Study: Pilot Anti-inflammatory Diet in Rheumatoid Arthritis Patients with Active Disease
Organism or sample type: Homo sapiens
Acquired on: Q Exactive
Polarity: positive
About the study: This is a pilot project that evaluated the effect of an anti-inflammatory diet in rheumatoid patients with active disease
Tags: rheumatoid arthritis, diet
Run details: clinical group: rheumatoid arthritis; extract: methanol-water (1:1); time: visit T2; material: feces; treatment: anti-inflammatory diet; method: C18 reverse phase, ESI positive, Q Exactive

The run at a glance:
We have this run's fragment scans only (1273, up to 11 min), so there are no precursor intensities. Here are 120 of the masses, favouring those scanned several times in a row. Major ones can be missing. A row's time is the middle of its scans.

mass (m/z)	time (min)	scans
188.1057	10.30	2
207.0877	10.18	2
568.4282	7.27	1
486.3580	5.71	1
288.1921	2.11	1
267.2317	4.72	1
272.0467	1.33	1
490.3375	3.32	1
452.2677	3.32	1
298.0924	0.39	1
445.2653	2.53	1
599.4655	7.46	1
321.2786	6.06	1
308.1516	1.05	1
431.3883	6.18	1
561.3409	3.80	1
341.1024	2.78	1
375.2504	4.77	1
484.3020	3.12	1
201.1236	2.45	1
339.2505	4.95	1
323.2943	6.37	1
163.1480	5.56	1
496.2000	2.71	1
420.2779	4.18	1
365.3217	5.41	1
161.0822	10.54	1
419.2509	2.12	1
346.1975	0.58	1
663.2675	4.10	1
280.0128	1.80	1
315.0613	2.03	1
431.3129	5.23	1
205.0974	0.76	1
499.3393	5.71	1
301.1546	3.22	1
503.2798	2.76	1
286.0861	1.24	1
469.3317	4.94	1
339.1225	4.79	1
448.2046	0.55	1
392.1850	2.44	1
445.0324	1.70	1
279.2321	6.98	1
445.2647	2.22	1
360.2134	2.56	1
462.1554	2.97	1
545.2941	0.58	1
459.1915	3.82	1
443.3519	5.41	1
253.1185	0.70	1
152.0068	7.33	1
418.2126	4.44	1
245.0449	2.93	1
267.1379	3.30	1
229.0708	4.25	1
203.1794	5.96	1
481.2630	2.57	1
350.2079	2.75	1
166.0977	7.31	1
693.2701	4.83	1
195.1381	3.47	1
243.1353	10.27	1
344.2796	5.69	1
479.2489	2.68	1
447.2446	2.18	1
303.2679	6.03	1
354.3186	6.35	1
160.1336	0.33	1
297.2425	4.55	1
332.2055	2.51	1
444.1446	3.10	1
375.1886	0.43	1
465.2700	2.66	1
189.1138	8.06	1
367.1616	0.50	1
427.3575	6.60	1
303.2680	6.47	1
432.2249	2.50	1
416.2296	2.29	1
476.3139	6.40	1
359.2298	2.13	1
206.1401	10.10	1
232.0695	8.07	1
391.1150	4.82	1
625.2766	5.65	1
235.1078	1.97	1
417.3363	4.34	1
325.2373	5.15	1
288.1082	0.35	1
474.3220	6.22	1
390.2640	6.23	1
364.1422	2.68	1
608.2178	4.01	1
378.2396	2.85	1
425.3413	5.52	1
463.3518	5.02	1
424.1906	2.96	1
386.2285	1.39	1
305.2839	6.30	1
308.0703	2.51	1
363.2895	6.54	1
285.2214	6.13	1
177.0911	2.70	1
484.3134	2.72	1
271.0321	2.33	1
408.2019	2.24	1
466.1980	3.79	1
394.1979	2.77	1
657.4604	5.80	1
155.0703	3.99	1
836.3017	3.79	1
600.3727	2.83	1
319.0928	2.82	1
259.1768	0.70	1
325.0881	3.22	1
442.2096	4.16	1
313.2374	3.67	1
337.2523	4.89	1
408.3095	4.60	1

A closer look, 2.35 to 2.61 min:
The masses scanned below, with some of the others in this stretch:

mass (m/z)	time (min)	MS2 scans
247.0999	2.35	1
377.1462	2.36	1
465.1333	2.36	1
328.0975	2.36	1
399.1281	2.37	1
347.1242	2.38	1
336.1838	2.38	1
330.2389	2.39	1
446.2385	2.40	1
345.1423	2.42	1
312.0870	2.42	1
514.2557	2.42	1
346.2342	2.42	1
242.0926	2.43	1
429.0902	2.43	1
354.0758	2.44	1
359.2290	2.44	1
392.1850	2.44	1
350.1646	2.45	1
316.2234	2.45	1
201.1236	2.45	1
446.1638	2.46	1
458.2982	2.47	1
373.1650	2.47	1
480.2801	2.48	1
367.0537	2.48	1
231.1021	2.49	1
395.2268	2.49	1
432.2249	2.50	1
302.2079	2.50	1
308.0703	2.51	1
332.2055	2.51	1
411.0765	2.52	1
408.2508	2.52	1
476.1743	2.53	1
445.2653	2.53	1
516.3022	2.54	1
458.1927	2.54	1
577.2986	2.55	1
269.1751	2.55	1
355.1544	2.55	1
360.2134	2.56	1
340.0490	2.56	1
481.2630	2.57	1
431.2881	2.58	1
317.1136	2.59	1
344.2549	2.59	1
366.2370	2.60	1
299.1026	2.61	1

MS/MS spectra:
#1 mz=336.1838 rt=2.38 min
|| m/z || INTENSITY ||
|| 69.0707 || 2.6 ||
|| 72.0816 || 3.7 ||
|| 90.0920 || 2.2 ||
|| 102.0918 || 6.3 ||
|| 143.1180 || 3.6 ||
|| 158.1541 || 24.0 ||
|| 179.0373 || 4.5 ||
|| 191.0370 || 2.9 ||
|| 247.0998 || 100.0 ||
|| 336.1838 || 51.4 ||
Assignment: Neutral formula C18H26ClN3O ([M+H]+); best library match Hydroxychloroquine, SMILES CCN(CCO)CCCC(C)Nc1ccnc2cc(Cl)ccc12. Compound class: Quinolines and derivatives.
Fragment ions:
  m/z 336.1838 precursor
  m/z 247.0998 C14H16ClN2+ (*CCCC(C)Nc1ccnc2cc(Cl)ccc12)
  m/z 191.0370 C10H8ClN2+
  m/z 179.0373 C9H8ClN2+ (*Nc1ccnc2cc(Cl)ccc12)
  m/z 158.1541 C9H20NO+ (*C(C)CCCN(CC)CCO)
  m/z 102.0918 C5H12NO+ (*CN(CC)CCO)
  m/z 90.0920 C4H12NO+ (*N(CC)CCO)
  m/z 69.0707 C5H9+

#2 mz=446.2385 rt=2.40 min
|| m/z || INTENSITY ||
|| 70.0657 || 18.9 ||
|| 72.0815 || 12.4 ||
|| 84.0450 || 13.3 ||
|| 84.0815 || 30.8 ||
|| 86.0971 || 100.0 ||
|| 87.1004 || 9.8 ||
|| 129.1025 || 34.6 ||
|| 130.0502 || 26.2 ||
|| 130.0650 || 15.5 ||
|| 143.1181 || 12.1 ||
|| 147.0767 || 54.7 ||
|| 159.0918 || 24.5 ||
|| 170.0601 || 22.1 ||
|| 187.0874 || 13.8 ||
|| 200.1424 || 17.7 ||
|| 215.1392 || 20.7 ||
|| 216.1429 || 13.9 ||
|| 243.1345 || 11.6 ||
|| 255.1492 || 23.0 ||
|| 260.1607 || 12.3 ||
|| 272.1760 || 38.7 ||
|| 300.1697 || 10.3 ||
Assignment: C22H32N5O5+; most likely C22H31N5O5 as [M+H]+. No structure assigned. Confidence 0.88.
Possible structures for C22H31N5O5 [M+H]+ (probability):
  CCC(C)C(NC(=O)C(N)Cc1c[nH]c2ccccc12)C(=O)NC(CCC(N)=O)C(=O)O, p=6%
  CC(C)CC(NC(=O)C(N)Cc1c[nH]c2ccccc12)C(=O)NC(CCC(N)=O)C(=O)O, p=4%
  none of these, p=90%
Fragment ions:
  m/z 300.1697 C14H24N2O5+•
  m/z 272.1760 C16H22N3O+
  m/z 260.1607 C11H22N3O4+
  m/z 255.1492 C16H19N2O+
  m/z 243.1345 C11H19N2O4+
  m/z 215.1392 C10H19N2O3+
  m/z 187.0874 C11H11N2O+
  m/z 170.0601 C11H8NO+
  m/z 159.0918 C10H11N2+
  m/z 147.0767 C5H11N2O3+
  m/z 143.1181 C7H15N2O+
  m/z 130.0650 C9H8N+
  m/z 130.0502 C5H8NO3+
  m/z 129.1025 C6H13N2O+
  m/z 86.0971 C5H12N+
  m/z 84.0815 C5H10N+
  m/z 84.0450 C4H6NO+
  m/z 72.0815 C4H10N+
  m/z 70.0657 C4H8N+

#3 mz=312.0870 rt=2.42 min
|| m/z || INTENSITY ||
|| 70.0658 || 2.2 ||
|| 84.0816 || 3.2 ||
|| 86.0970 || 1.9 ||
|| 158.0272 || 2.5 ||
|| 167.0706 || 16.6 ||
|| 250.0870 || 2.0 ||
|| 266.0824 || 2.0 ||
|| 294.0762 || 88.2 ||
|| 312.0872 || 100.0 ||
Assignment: Best ion formula, uncertain: C17H14NO5+. Confidence 0.76.
Fragment ions:
  m/z 312.0872 precursor
  m/z 294.0762 C17H12NO4+ (H2O lost)

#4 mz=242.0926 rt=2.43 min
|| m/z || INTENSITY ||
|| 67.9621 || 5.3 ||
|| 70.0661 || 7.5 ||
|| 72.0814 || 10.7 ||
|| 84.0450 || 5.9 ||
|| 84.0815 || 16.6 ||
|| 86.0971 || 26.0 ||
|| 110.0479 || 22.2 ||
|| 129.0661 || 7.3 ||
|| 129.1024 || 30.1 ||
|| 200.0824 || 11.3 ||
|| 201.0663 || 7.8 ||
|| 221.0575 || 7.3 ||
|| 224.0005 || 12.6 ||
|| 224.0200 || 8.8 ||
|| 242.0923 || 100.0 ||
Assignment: Mass differences fit C2H2O to 200.0824. Small ions: 86.0971 C5H12N+, 84.0815 C5H10N+, 84.0450 C4H6NO+, 72.0814 C4H10N+. Commonly read as 86.0971 (leucine or isoleucine immonium), 84.0815 (lysine or pipecolate immonium), 84.0450 (glutamate or glutamine fragment), though other structures fit.

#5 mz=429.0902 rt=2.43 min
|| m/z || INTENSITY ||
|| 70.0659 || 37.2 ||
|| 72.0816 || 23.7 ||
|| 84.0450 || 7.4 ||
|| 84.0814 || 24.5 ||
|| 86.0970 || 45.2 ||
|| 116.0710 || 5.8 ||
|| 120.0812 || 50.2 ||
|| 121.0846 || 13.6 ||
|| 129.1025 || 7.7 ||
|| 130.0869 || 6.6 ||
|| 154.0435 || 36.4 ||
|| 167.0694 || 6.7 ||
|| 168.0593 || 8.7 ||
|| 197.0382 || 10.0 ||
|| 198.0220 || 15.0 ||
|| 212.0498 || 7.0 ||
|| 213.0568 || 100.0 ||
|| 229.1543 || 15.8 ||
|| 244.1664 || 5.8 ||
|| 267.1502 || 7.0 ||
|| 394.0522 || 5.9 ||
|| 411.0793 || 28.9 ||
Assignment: Small ions: 130.0869 C6H12NO2+, 129.1025 C6H13N2O+, 120.0812 C8H10N+, 116.0710 C5H10NO2+, 86.0970 C5H12N+, 84.0814 C5H10N+, 84.0450 C4H6NO+, 72.0816 C4H10N+, 70.0659 C4H8N+. Commonly read as 120.0812 (phenylalanine immonium), 86.0970 (leucine or isoleucine immonium), 84.0814 (lysine or pipecolate immonium), though other structures fit.

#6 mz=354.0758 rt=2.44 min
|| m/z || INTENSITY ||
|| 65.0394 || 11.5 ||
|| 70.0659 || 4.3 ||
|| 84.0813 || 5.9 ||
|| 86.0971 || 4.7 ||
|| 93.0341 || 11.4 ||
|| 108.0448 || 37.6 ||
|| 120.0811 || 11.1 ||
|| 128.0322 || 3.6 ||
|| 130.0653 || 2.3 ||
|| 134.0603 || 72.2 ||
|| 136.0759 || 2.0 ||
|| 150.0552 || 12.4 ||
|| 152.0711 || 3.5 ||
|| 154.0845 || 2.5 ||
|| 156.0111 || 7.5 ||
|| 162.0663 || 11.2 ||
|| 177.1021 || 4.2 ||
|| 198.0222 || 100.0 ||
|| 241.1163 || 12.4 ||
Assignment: C14H16N3O6S+; most likely C14H15N3O6S as [M+H]+. No structure assigned. Confidence 0.89. Class: Benzene and substituted derivatives.
Possible structures for C14H15N3O6S [M+H]+ (probability):
  CC(=O)Nc1ccc(S(=O)(=O)Nc2cc(COC(C)=O)on2)cc1 (in silico), p=20%
  none of these, p=80%
Fragment ions:
  m/z 198.0222 C8H8NO3S+
  m/z 177.1021 C10H13N2O+
  m/z 162.0663 C8H8N3O+
  m/z 156.0111 C6H6NO2S+
  m/z 150.0552 C8H8NO2+
  m/z 134.0603 C8H8NO+
  m/z 120.0811 C8H10N+
  m/z 108.0448 C6H6NO+
  m/z 93.0341 C6H5O+
  m/z 84.0813 C5H10N+
  m/z 70.0659 C4H8N+
  m/z 65.0394 C5H5+

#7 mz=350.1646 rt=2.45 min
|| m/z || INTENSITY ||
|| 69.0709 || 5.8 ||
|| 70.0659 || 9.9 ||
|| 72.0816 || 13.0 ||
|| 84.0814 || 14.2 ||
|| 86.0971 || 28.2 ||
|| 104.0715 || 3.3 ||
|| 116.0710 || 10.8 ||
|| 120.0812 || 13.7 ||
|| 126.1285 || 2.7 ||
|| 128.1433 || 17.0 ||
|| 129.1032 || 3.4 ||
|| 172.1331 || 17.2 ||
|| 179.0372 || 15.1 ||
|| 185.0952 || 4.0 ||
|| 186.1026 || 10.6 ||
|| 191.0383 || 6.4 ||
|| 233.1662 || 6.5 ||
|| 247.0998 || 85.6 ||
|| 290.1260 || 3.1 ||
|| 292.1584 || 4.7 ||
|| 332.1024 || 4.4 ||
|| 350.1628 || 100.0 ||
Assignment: C18H25ClN3O2+; most likely C18H24ClN3O2 as [M+H]+. No structure assigned. Confidence 0.94. Class: Quinolines and derivatives.
Possible structures for C18H24ClN3O2 [M+H]+ (probability):
  CCN(CCCC(C)Nc1ccnc2cc(Cl)ccc12)CC(=O)O (in silico), p=19%
  none of these, p=81%
Fragment ions:
  m/z 350.1628 precursor
  m/z 292.1584 C16H23ClN3+ (C2H2O2 lost)
  m/z 247.0998 C14H16ClN2+
  m/z 233.1662 C14H21N2O+
  m/z 191.0383 C10H8ClN2+
  m/z 186.1026 C11H12N3+
  m/z 179.0372 C9H8ClN2+
  m/z 172.1331 C9H18NO2+
  m/z 128.1433 C8H18N+
  m/z 120.0812 C8H10N+
  m/z 116.0710 C5H10NO2+
  m/z 86.0971 C5H12N+
  m/z 84.0814 C5H10N+
  m/z 72.0816 C4H10N+
  m/z 70.0659 C4H8N+
  m/z 69.0709 C5H9+

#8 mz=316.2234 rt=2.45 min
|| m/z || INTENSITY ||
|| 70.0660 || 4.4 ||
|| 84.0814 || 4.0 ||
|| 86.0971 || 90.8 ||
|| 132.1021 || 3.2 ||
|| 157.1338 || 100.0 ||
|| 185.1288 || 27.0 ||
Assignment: C15H30N3O4+; most likely C15H29N3O4 as [M+H]+. No structure assigned. Confidence 1.00.
Possible structures for C15H29N3O4 [M+H]+ (probability):
  Ala-Ile-Ile, CCC(C)C(NC(=O)C(NC(=O)C(C)N)C(C)CC)C(=O)O, p=8%
  Ala-Ile-Leu, CCC(C)C(NC(=O)C(C)N)C(=O)NC(CC(C)C)C(=O)O, p=6%
  Ala-Leu-Ile, CCC(C)C(NC(=O)C(CC(C)C)NC(=O)C(C)N)C(=O)O, p=5%
  Ala-Leu-Leu, CC(C)CC(NC(=O)C(CC(C)C)NC(=O)C(C)N)C(=O)O, p=3%
  none of these, p=78%
Fragment ions:
  m/z 185.1288 C9H17N2O2+
  m/z 157.1338 C8H17N2O+
  m/z 86.0971 C5H12N+
  m/z 70.0660 C4H8N+

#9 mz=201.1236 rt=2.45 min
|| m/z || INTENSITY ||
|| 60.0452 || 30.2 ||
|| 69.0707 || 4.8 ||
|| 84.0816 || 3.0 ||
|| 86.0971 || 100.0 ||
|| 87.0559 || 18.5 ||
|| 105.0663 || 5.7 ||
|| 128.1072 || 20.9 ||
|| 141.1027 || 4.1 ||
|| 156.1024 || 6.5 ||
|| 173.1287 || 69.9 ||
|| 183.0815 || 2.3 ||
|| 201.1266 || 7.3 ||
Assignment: The ion is C9H17N2O3+. Confidence 1.00. Class: Carboxylic acids and derivatives.
Fragment ions:
  m/z 173.1287 C8H17N2O2+ (CO lost)
  m/z 156.1024 C8H14NO2+ (CH3NO lost)
  m/z 141.1027 C7H13N2O+ (C2H4O2 lost)
  m/z 128.1072 C7H14NO+ (C2H3NO2 lost)
  m/z 105.0663 C3H9N2O2+ (C6H8O lost)
  m/z 87.0559 C3H7N2O+
  m/z 86.0971 C5H12N+
  m/z 69.0707 C5H9+
  m/z 60.0452 C2H6NO+

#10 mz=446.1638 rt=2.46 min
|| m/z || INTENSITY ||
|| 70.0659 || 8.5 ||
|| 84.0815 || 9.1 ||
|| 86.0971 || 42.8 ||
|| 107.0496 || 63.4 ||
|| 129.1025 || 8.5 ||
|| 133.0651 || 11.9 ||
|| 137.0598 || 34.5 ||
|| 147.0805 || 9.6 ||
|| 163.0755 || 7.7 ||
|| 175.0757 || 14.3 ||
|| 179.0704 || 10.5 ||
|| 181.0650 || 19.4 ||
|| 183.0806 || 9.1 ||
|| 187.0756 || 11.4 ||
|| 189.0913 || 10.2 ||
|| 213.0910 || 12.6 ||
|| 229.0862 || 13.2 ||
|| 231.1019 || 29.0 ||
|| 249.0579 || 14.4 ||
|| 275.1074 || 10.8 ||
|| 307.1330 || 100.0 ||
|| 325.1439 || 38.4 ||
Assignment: Tentative formulas, best first: C23H28NO6S+ 0.72. Under C23H28NO6S+: peaks explained: 325.1439 C20H21O4+, 307.1330 C20H19O3+, 275.1074 C19H15O2+, 249.0579 C13H13O3S+, 231.1019 C14H15O3+, 229.0862 C14H13O3+, 213.0910 C14H13O2+, 189.0913 C12H13O2+, 187.0756 C12H11O2+, 183.0806 C13H11O+, 181.0650 C13H9O+, 179.0704 C10H11O3+, 175.0757 C11H11O2+, 163.0755 C10H11O2+, 147.0805 C10H11O+, 137.0598 C8H9O2+, 133.0651 C9H9O+, 107.0496 C7H7O+, 86.0971 C5H12N+, 84.0815 C5H10N+, 70.0659 C4H8N+.

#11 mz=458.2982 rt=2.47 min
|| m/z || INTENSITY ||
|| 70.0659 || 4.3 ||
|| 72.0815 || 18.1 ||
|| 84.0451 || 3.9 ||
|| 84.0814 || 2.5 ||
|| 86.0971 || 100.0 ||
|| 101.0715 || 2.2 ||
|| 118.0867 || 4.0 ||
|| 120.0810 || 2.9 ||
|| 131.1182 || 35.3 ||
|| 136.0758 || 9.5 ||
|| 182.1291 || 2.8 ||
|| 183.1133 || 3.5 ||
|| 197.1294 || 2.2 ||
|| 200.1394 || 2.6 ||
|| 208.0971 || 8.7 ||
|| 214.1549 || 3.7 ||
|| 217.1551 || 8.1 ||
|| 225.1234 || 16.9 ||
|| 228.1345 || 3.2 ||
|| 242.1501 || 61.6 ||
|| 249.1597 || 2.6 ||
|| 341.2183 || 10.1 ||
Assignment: C21H40N5O6+; most likely C21H39N5O6 as [M+H]+. No structure assigned. Confidence 0.99. Class: Polypeptides.
Possible structures for C21H39N5O6 [M+H]+ (probability):
  CCC(C)C(N)C(=O)NC(CCC(N)=O)C(=O)NC(C(=O)NC(C(=O)O)C(C)C)C(C)C (in silico), p=6%
  CC(C)CC(N)C(=O)NC(CCC(N)=O)C(=O)NC(C(=O)NC(C(=O)O)C(C)C)C(C)C (in silico), p=4%
  none of these, p=90%
Fragment ions:
  m/z 341.2183 C16H29N4O4+
  m/z 242.1501 C11H20N3O3+
  m/z 225.1234 C11H17N2O3+
  m/z 217.1551 C10H21N2O3+
  m/z 208.0971 C11H14NO3+
  m/z 136.0758 C8H10NO+
  m/z 131.1182 C6H15N2O+
  m/z 118.0867 C5H12NO2+
  m/z 86.0971 C5H12N+
  m/z 72.0815 C4H10N+
  m/z 70.0659 C4H8N+

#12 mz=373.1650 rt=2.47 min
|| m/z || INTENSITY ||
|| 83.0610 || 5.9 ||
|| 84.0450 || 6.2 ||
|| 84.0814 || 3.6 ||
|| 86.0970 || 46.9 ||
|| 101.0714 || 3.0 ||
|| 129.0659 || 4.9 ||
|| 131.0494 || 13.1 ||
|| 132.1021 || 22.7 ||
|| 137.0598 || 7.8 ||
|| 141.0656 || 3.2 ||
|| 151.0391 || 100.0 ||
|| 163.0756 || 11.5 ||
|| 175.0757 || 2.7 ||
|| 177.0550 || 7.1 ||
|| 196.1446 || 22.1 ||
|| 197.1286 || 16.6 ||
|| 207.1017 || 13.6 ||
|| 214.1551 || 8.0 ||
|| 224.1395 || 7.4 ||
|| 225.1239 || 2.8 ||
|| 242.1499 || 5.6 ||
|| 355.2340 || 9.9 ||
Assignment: Small ions: 132.1021 C6H14NO2+, 86.0970 C5H12N+, 84.0450 C4H6NO+, 83.0610 C4H7N2+. Commonly read as 86.0970 (leucine or isoleucine immonium), though other structures fit. Tentative formulas, best first: C14H25N6O4S+ 0.16.

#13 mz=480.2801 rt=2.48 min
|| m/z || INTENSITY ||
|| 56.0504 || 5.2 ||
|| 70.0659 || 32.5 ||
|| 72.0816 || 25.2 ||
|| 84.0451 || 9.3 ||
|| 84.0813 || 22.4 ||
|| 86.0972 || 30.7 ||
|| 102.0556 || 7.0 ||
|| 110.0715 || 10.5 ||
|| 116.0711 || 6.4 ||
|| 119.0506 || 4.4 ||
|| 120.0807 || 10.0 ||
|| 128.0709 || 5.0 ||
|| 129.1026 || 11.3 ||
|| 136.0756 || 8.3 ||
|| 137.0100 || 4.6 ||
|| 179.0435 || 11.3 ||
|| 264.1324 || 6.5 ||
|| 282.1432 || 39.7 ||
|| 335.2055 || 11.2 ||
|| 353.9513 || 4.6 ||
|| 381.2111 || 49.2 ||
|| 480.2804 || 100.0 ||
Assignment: Appears at about the same time as scan 11, and the two masses fit one molecule, C21H39N5O6, as [M+H]+ there and [M+Na]+ here. That would make the ion C21H39N5NaO6+.
Fragment ions:
  m/z 480.2804 precursor
  m/z 381.2111 C16H30N4NaO5+ (C5H9NO lost)
  m/z 335.2055 C15H28N4NaO3+
  m/z 282.1432 C11H21N3NaO4+
  m/z 264.1324 C11H19N3NaO3+
  m/z 179.0435 C6H8N2NaO3+
  m/z 137.0100 C4HN4O2+
  m/z 136.0756 C8H10NO+
  m/z 129.1026 C6H13N2O+
  m/z 128.0709 C6H10NO2+
  m/z 120.0807 C8H10N+
  m/z 116.0711 C5H10NO2+
  m/z 110.0715 C5H8N3+
  m/z 102.0556 C4H8NO2+
  m/z 86.0972 C5H12N+
  m/z 84.0813 C5H10N+
  m/z 84.0451 C4H6NO+
  m/z 72.0816 C4H10N+
  m/z 70.0659 C4H8N+
  m/z 56.0504 C3H6N+

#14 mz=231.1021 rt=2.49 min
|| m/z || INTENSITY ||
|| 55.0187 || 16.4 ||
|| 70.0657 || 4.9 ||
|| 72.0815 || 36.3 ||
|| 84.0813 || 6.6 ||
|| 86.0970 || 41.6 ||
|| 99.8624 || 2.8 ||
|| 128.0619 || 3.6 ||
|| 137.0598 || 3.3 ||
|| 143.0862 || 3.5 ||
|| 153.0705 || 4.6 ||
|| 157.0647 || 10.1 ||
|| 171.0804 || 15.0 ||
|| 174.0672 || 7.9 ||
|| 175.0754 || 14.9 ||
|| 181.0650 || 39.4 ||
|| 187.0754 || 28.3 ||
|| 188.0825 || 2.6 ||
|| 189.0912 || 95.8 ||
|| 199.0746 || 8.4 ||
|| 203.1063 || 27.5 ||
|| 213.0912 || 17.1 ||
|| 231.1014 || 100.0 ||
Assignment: Mass differences fit H2O to 213.0912, C2H2O to 189.0912, C2H4O2 to 171.0804. Small ions: 86.0970 C5H12N+, 84.0813 C5H10N+, 72.0815 C4H10N+, 70.0657 C4H8N+. Commonly read as 86.0970 (leucine or isoleucine immonium), though other structures fit.

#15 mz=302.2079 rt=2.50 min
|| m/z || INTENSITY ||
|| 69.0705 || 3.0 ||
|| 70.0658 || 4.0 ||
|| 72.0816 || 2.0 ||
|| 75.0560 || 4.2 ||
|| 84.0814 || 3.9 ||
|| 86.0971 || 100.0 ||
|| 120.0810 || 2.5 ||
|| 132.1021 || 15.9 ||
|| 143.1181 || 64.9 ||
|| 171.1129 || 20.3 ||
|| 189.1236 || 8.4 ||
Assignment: C14H28N3O4+; most likely C14H27N3O4 as [M+H]+. No structure assigned. Confidence 0.99.
Possible structures for C14H27N3O4 [M+H]+ (probability):
  Gly-Ile-Ile, CCC(C)C(NC(=O)C(NC(=O)CN)C(C)CC)C(=O)O, p=17%
  Gly-Leu-Ile, CCC(C)C(NC(=O)C(CC(C)C)NC(=O)CN)C(=O)O, p=5%
  Gly-Ile-Leu, CCC(C)C(NC(=O)CN)C(=O)NC(CC(C)C)C(=O)O, p=4%
  none of these, p=74%
Fragment ions:
  m/z 189.1236 C8H17N2O3+
  m/z 171.1129 C8H15N2O2+
  m/z 143.1181 C7H15N2O+
  m/z 132.1021 C6H14NO2+
  m/z 86.0971 C5H12N+
  m/z 75.0560 C2H7N2O+

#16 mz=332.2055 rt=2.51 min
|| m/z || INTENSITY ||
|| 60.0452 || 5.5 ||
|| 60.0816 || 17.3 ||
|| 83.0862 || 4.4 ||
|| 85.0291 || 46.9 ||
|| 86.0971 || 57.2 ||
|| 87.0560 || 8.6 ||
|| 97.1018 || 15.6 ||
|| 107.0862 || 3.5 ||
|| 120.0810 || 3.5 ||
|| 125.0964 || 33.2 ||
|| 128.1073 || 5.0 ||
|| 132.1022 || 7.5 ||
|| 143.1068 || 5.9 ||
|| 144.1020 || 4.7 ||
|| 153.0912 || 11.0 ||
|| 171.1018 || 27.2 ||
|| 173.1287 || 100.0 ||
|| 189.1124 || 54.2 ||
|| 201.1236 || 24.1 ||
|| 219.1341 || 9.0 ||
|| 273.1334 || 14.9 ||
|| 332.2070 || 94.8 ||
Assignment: Lipid: CAR 9:1;O2 (C16H29NO6, [M+H]+). Only the carbons, unsaturation and extra oxygens of the chain are known.
Fragment ions:
  m/z 332.2070 precursor
  m/z 273.1334 C13H21O6+ (C3H9N lost)
  m/z 189.1124 C9H17O4+
  m/z 171.1018 C9H15O3+
  m/z 153.0912 C9H13O2+
  m/z 144.1020 C7H14NO2+
  m/z 143.1068 C8H15O2+
  m/z 132.1022 C6H14NO2+
  m/z 128.1073 C7H14NO+
  m/z 125.0964 C8H13O+
  m/z 97.1018 C7H13+
  m/z 86.0971 C5H12N+
  m/z 85.0291 C4H5O2+
  m/z 83.0862 C6H11+
  m/z 60.0816 C3H10N+
  m/z 60.0452 C2H6NO+

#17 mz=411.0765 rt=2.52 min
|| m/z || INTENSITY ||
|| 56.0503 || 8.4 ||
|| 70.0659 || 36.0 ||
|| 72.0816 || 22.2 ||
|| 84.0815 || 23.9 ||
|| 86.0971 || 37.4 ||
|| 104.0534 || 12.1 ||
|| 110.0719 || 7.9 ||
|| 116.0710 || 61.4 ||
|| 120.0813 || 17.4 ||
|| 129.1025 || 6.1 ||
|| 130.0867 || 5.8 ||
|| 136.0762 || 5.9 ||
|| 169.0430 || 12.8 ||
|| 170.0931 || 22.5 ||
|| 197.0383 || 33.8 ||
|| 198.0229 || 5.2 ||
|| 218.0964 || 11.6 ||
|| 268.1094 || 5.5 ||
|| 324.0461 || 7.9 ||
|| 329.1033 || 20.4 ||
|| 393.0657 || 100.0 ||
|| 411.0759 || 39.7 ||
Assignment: The ion is C19H15N4O5S+. This scan alone may not settle the call.

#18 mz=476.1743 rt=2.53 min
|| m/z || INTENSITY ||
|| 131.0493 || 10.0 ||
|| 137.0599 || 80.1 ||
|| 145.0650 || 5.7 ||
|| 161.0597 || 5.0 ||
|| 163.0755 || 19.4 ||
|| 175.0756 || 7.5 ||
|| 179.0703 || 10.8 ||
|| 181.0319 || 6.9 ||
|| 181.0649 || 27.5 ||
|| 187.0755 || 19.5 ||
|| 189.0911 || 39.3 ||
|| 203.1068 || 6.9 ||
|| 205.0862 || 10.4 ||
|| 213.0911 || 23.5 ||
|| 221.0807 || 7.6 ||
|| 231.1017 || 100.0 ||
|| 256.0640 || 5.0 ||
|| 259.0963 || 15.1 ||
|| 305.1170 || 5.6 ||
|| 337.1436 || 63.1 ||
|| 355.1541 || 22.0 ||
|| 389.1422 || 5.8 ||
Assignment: Tentative formulas, best first: C24H30NO7S+ 0.72. Under C24H30NO7S+: peaks explained: 389.1422 C21H25O5S+, 355.1541 C21H23O5+, 337.1436 C21H21O4+, 305.1170 C20H17O3+, 259.0963 C15H15O4+, 256.0640 C11H14NO4S+, 231.1017 C14H15O3+, 221.0807 C12H13O4+, 213.0911 C14H13O2+, 205.0862 C12H13O3+, 203.1068 C13H15O2+, 189.0911 C12H13O2+, 187.0755 C12H11O2+, 181.0649 C13H9O+, 181.0319 C9H9O2S+, 179.0703 C10H11O3+, 175.0756 C11H11O2+, 163.0755 C10H11O2+, 161.0597 C10H9O2+, 145.0650 C10H9O+, 137.0599 C8H9O2+, 131.0493 C9H7O+.

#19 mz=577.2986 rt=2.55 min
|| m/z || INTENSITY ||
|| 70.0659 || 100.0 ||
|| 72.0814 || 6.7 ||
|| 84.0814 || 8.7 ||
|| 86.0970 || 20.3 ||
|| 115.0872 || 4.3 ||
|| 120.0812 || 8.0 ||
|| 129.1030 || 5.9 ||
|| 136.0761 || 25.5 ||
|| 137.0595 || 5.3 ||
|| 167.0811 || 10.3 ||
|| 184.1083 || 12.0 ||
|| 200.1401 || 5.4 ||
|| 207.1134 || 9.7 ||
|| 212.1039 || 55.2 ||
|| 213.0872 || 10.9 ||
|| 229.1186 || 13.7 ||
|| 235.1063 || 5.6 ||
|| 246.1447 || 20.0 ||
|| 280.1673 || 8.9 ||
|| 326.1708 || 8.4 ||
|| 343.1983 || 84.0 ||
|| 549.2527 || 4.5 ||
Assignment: Best ion formula, uncertain: C27H41N6O8+. Confidence 0.66.
Fragment ions:
  m/z 343.1983 C15H27N4O5+
  m/z 246.1447 C10H20N3O4+
  m/z 229.1186 C10H17N2O4+
  m/z 213.0872 C9H13N2O4+
  m/z 212.1039 C9H14N3O3+
  m/z 207.1134 C11H15N2O2+
  m/z 200.1401 C9H18N3O2+
  m/z 184.1083 C8H14N3O2+
  m/z 167.0811 C8H11N2O2+
  m/z 137.0595 C8H9O2+
  m/z 136.0761 C8H10NO+
  m/z 129.1030 C6H13N2O+
  m/z 120.0812 C8H10N+
  m/z 115.0872 C5H11N2O+
  m/z 86.0970 C5H12N+
  m/z 84.0814 C5H10N+
  m/z 72.0814 C4H10N+
  m/z 70.0659 C4H8N+

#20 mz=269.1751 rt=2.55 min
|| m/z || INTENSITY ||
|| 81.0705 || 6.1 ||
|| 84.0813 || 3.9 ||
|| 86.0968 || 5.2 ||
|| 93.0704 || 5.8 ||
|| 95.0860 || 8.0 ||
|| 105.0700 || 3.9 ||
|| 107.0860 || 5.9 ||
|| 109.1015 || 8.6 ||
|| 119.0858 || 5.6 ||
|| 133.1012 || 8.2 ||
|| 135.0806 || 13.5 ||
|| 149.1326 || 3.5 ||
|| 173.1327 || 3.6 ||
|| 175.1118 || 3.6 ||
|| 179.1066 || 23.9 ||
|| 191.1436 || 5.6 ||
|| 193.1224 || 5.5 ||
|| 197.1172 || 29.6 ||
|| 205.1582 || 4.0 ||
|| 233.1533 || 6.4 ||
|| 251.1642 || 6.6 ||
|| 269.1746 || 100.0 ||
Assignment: Formula only (level 4): C15H24O4, [M+H]+.
Fragment ions:
  m/z 269.1746 precursor
  m/z 251.1642 C15H23O3+ (H2O lost)
  m/z 233.1533 C15H21O2+ (2 H2O lost)
  m/z 205.1582 C14H21O+ (CH2O2 + H2O lost)
  m/z 197.1172 C11H17O3+ (C4H8O lost)
  m/z 193.1224 C12H17O2+ (C3H8O2 lost)
  m/z 191.1436 C13H19O+ (C2H6O3 lost)
  m/z 179.1066 C11H15O2+ (C4H10O2 lost)
  m/z 175.1118 C12H15O+
  m/z 173.1327 C13H17+
  m/z 149.1326 C11H17+
  m/z 135.0806 C9H11O+
  m/z 133.1012 C10H13+
  m/z 119.0858 C9H11+
  m/z 109.1015 C8H13+
  m/z 107.0860 C8H11+
  m/z 105.0700 C8H9+
  m/z 95.0860 C7H11+
  m/z 93.0704 C7H9+
  m/z 81.0705 C6H9+

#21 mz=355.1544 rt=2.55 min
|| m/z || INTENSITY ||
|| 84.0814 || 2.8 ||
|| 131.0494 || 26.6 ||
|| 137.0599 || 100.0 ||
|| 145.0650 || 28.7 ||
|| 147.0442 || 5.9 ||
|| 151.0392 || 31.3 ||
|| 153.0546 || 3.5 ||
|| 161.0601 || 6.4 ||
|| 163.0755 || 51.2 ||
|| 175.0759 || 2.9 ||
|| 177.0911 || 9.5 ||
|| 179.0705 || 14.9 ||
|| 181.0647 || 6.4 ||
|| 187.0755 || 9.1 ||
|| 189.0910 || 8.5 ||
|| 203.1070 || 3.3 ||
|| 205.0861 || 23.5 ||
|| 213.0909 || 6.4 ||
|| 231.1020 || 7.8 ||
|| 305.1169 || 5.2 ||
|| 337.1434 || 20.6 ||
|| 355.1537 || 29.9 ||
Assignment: The ion is C21H23O5+. Confidence 1.00.
Fragment ions:
  m/z 355.1537 precursor
  m/z 337.1434 C21H21O4+ (H2O lost)
  m/z 305.1169 C20H17O3+
  m/z 231.1020 C14H15O3+
  m/z 213.0909 C14H13O2+
  m/z 205.0861 C12H13O3+
  m/z 189.0910 C12H13O2+
  m/z 187.0755 C12H11O2+
  m/z 181.0647 C13H9O+
  m/z 179.0705 C10H11O3+
  m/z 177.0911 C11H13O2+
  m/z 163.0755 C10H11O2+
  m/z 161.0601 C10H9O2+
  m/z 151.0392 C8H7O3+
  m/z 147.0442 C9H7O2+
  m/z 145.0650 C10H9O+
  m/z 137.0599 C8H9O2+
  m/z 131.0494 C9H7O+

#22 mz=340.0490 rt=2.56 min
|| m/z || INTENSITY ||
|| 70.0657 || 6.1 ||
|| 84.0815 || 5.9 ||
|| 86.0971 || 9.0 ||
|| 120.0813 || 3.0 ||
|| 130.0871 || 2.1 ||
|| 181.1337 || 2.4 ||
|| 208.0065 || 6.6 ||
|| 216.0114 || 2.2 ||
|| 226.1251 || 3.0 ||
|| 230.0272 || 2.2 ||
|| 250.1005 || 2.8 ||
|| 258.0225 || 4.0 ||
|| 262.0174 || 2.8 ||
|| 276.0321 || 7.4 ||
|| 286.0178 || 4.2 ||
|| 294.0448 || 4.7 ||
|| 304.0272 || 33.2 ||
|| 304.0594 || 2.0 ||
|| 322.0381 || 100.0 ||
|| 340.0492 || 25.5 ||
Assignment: Mass differences fit H2O to 322.0381. Tentative formulas, best first: C14H14NO7S+ 0.80. Top candidate: [M+H]+ of C14H13NO7S. Under C14H14NO7S+: fragments: 322.0381 C14H12NO6S+, 304.0272 C14H10NO5S+, 294.0448 C13H12NO5S+, 286.0178 C14H8NO4S+, 276.0321 C13H10NO4S+, 258.0225 C13H8NO3S+, 208.0065 C9H6NO3S+, 70.0657 C4H8N+.

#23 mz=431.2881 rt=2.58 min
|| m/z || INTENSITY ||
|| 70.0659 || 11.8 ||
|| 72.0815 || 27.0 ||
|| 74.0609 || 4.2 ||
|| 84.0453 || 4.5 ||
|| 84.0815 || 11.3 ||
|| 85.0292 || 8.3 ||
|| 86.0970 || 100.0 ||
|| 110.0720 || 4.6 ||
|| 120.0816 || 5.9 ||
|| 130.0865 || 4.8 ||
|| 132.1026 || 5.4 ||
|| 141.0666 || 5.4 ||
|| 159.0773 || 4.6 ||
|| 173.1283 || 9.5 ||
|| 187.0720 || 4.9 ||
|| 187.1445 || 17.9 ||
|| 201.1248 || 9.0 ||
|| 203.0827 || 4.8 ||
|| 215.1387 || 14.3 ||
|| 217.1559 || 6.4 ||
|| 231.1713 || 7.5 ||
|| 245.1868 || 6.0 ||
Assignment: C20H39N4O6+; most likely C20H38N4O6 as [M+H]+. No structure assigned. Confidence 0.92.
Fragment ions:
  m/z 245.1868 C12H25N2O3+
  m/z 231.1713 C11H23N2O3+
  m/z 217.1559 C10H21N2O3+
  m/z 215.1387 C10H19N2O3+
  m/z 203.0827 C11H11N2O2+
  m/z 201.1248 C9H17N2O3+
  m/z 187.1445 C9H19N2O2+
  m/z 187.0720 C7H11N2O4+
  m/z 173.1283 C8H17N2O2+
  m/z 159.0773 C6H11N2O3+
  m/z 141.0666 C6H9N2O2+
  m/z 132.1026 C6H14NO2+
  m/z 130.0865 C6H12NO2+
  m/z 120.0816 C8H10N+
  m/z 110.0720 C5H8N3+
  m/z 86.0970 C5H12N+
  m/z 85.0292 C4H5O2+
  m/z 84.0815 C5H10N+
  m/z 84.0453 C4H6NO+
  m/z 74.0609 C3H8NO+
  m/z 72.0815 C4H10N+
  m/z 70.0659 C4H8N+

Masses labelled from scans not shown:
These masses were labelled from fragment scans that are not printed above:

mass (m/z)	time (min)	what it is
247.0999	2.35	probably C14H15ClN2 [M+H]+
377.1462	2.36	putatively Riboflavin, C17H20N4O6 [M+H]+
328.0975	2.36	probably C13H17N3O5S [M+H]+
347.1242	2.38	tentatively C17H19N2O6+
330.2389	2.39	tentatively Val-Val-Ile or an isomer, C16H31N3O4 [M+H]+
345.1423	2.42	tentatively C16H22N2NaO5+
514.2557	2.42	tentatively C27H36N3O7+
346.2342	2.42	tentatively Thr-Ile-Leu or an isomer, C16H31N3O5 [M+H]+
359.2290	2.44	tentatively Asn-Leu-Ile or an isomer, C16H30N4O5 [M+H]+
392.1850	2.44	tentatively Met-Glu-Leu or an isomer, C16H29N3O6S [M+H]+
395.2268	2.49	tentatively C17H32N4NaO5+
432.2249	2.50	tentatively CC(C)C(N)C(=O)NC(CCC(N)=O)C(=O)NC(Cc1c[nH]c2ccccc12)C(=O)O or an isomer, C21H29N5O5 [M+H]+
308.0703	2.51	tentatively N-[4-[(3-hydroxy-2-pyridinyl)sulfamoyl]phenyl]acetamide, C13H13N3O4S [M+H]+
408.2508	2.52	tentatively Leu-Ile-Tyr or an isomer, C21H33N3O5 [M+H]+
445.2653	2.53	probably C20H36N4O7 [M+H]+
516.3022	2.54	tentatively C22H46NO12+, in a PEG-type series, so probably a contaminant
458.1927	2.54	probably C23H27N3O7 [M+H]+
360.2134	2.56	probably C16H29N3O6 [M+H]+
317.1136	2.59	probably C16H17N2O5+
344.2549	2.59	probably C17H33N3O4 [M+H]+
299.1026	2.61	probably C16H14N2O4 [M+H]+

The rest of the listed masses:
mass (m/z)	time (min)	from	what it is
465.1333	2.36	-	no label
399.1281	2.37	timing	probably [M+Na]+ of the molecule that gives 377.1462 (putatively Riboflavin)
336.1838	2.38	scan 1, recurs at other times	putatively Hydroxychloroquine, C18H26ClN3O [M+H]+ (perhaps background, or a peak's tail)
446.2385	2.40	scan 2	probably C22H31N5O5 [M+H]+
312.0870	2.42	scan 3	tentatively C17H14NO5+
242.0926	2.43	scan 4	no label
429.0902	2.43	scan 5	no label
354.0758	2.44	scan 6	probably C14H15N3O6S [M+H]+
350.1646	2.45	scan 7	probably C18H24ClN3O2 [M+H]+
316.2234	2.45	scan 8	probably C15H29N3O4 [M+H]+
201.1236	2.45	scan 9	C9H17N2O3+
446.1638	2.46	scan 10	no label
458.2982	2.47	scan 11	probably C21H39N5O6 [M+H]+
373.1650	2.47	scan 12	no label
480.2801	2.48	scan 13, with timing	probably [M+Na]+ of the molecule that gives 458.2982 (C21H39N5O6)
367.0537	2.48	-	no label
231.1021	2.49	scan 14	no label
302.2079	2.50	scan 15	probably C14H27N3O4 [M+H]+
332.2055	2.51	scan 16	CAR 9:1;O2, C16H29NO6 [M+H]+
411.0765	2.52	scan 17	probably C19H15N4O5S+
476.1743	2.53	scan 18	no label
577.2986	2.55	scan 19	tentatively C27H41N6O8+
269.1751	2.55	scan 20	probably C15H24O4 [M+H]+
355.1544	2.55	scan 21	C21H23O5+
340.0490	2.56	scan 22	no label
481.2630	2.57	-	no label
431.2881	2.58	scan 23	probably C20H38N4O6 [M+H]+
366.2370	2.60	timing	probably [M+Na]+ of the molecule that gives 344.2549 (C17H33N3O4)

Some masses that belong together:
- At 2.36 min, 2 masses probably come from one molecule, putatively Riboflavin (C17H20N4O6): 377.1462 [M+H]+ and 399.1281 [M+Na]+.
- At 2.47 min, 2 masses probably come from one molecule, C21H39N5O6: 458.2982 [M+H]+ and 480.2801 [M+Na]+.
- At 2.59 min, 2 masses probably come from one molecule, C17H33N3O4: 344.2549 [M+H]+ and 366.2370 [M+Na]+.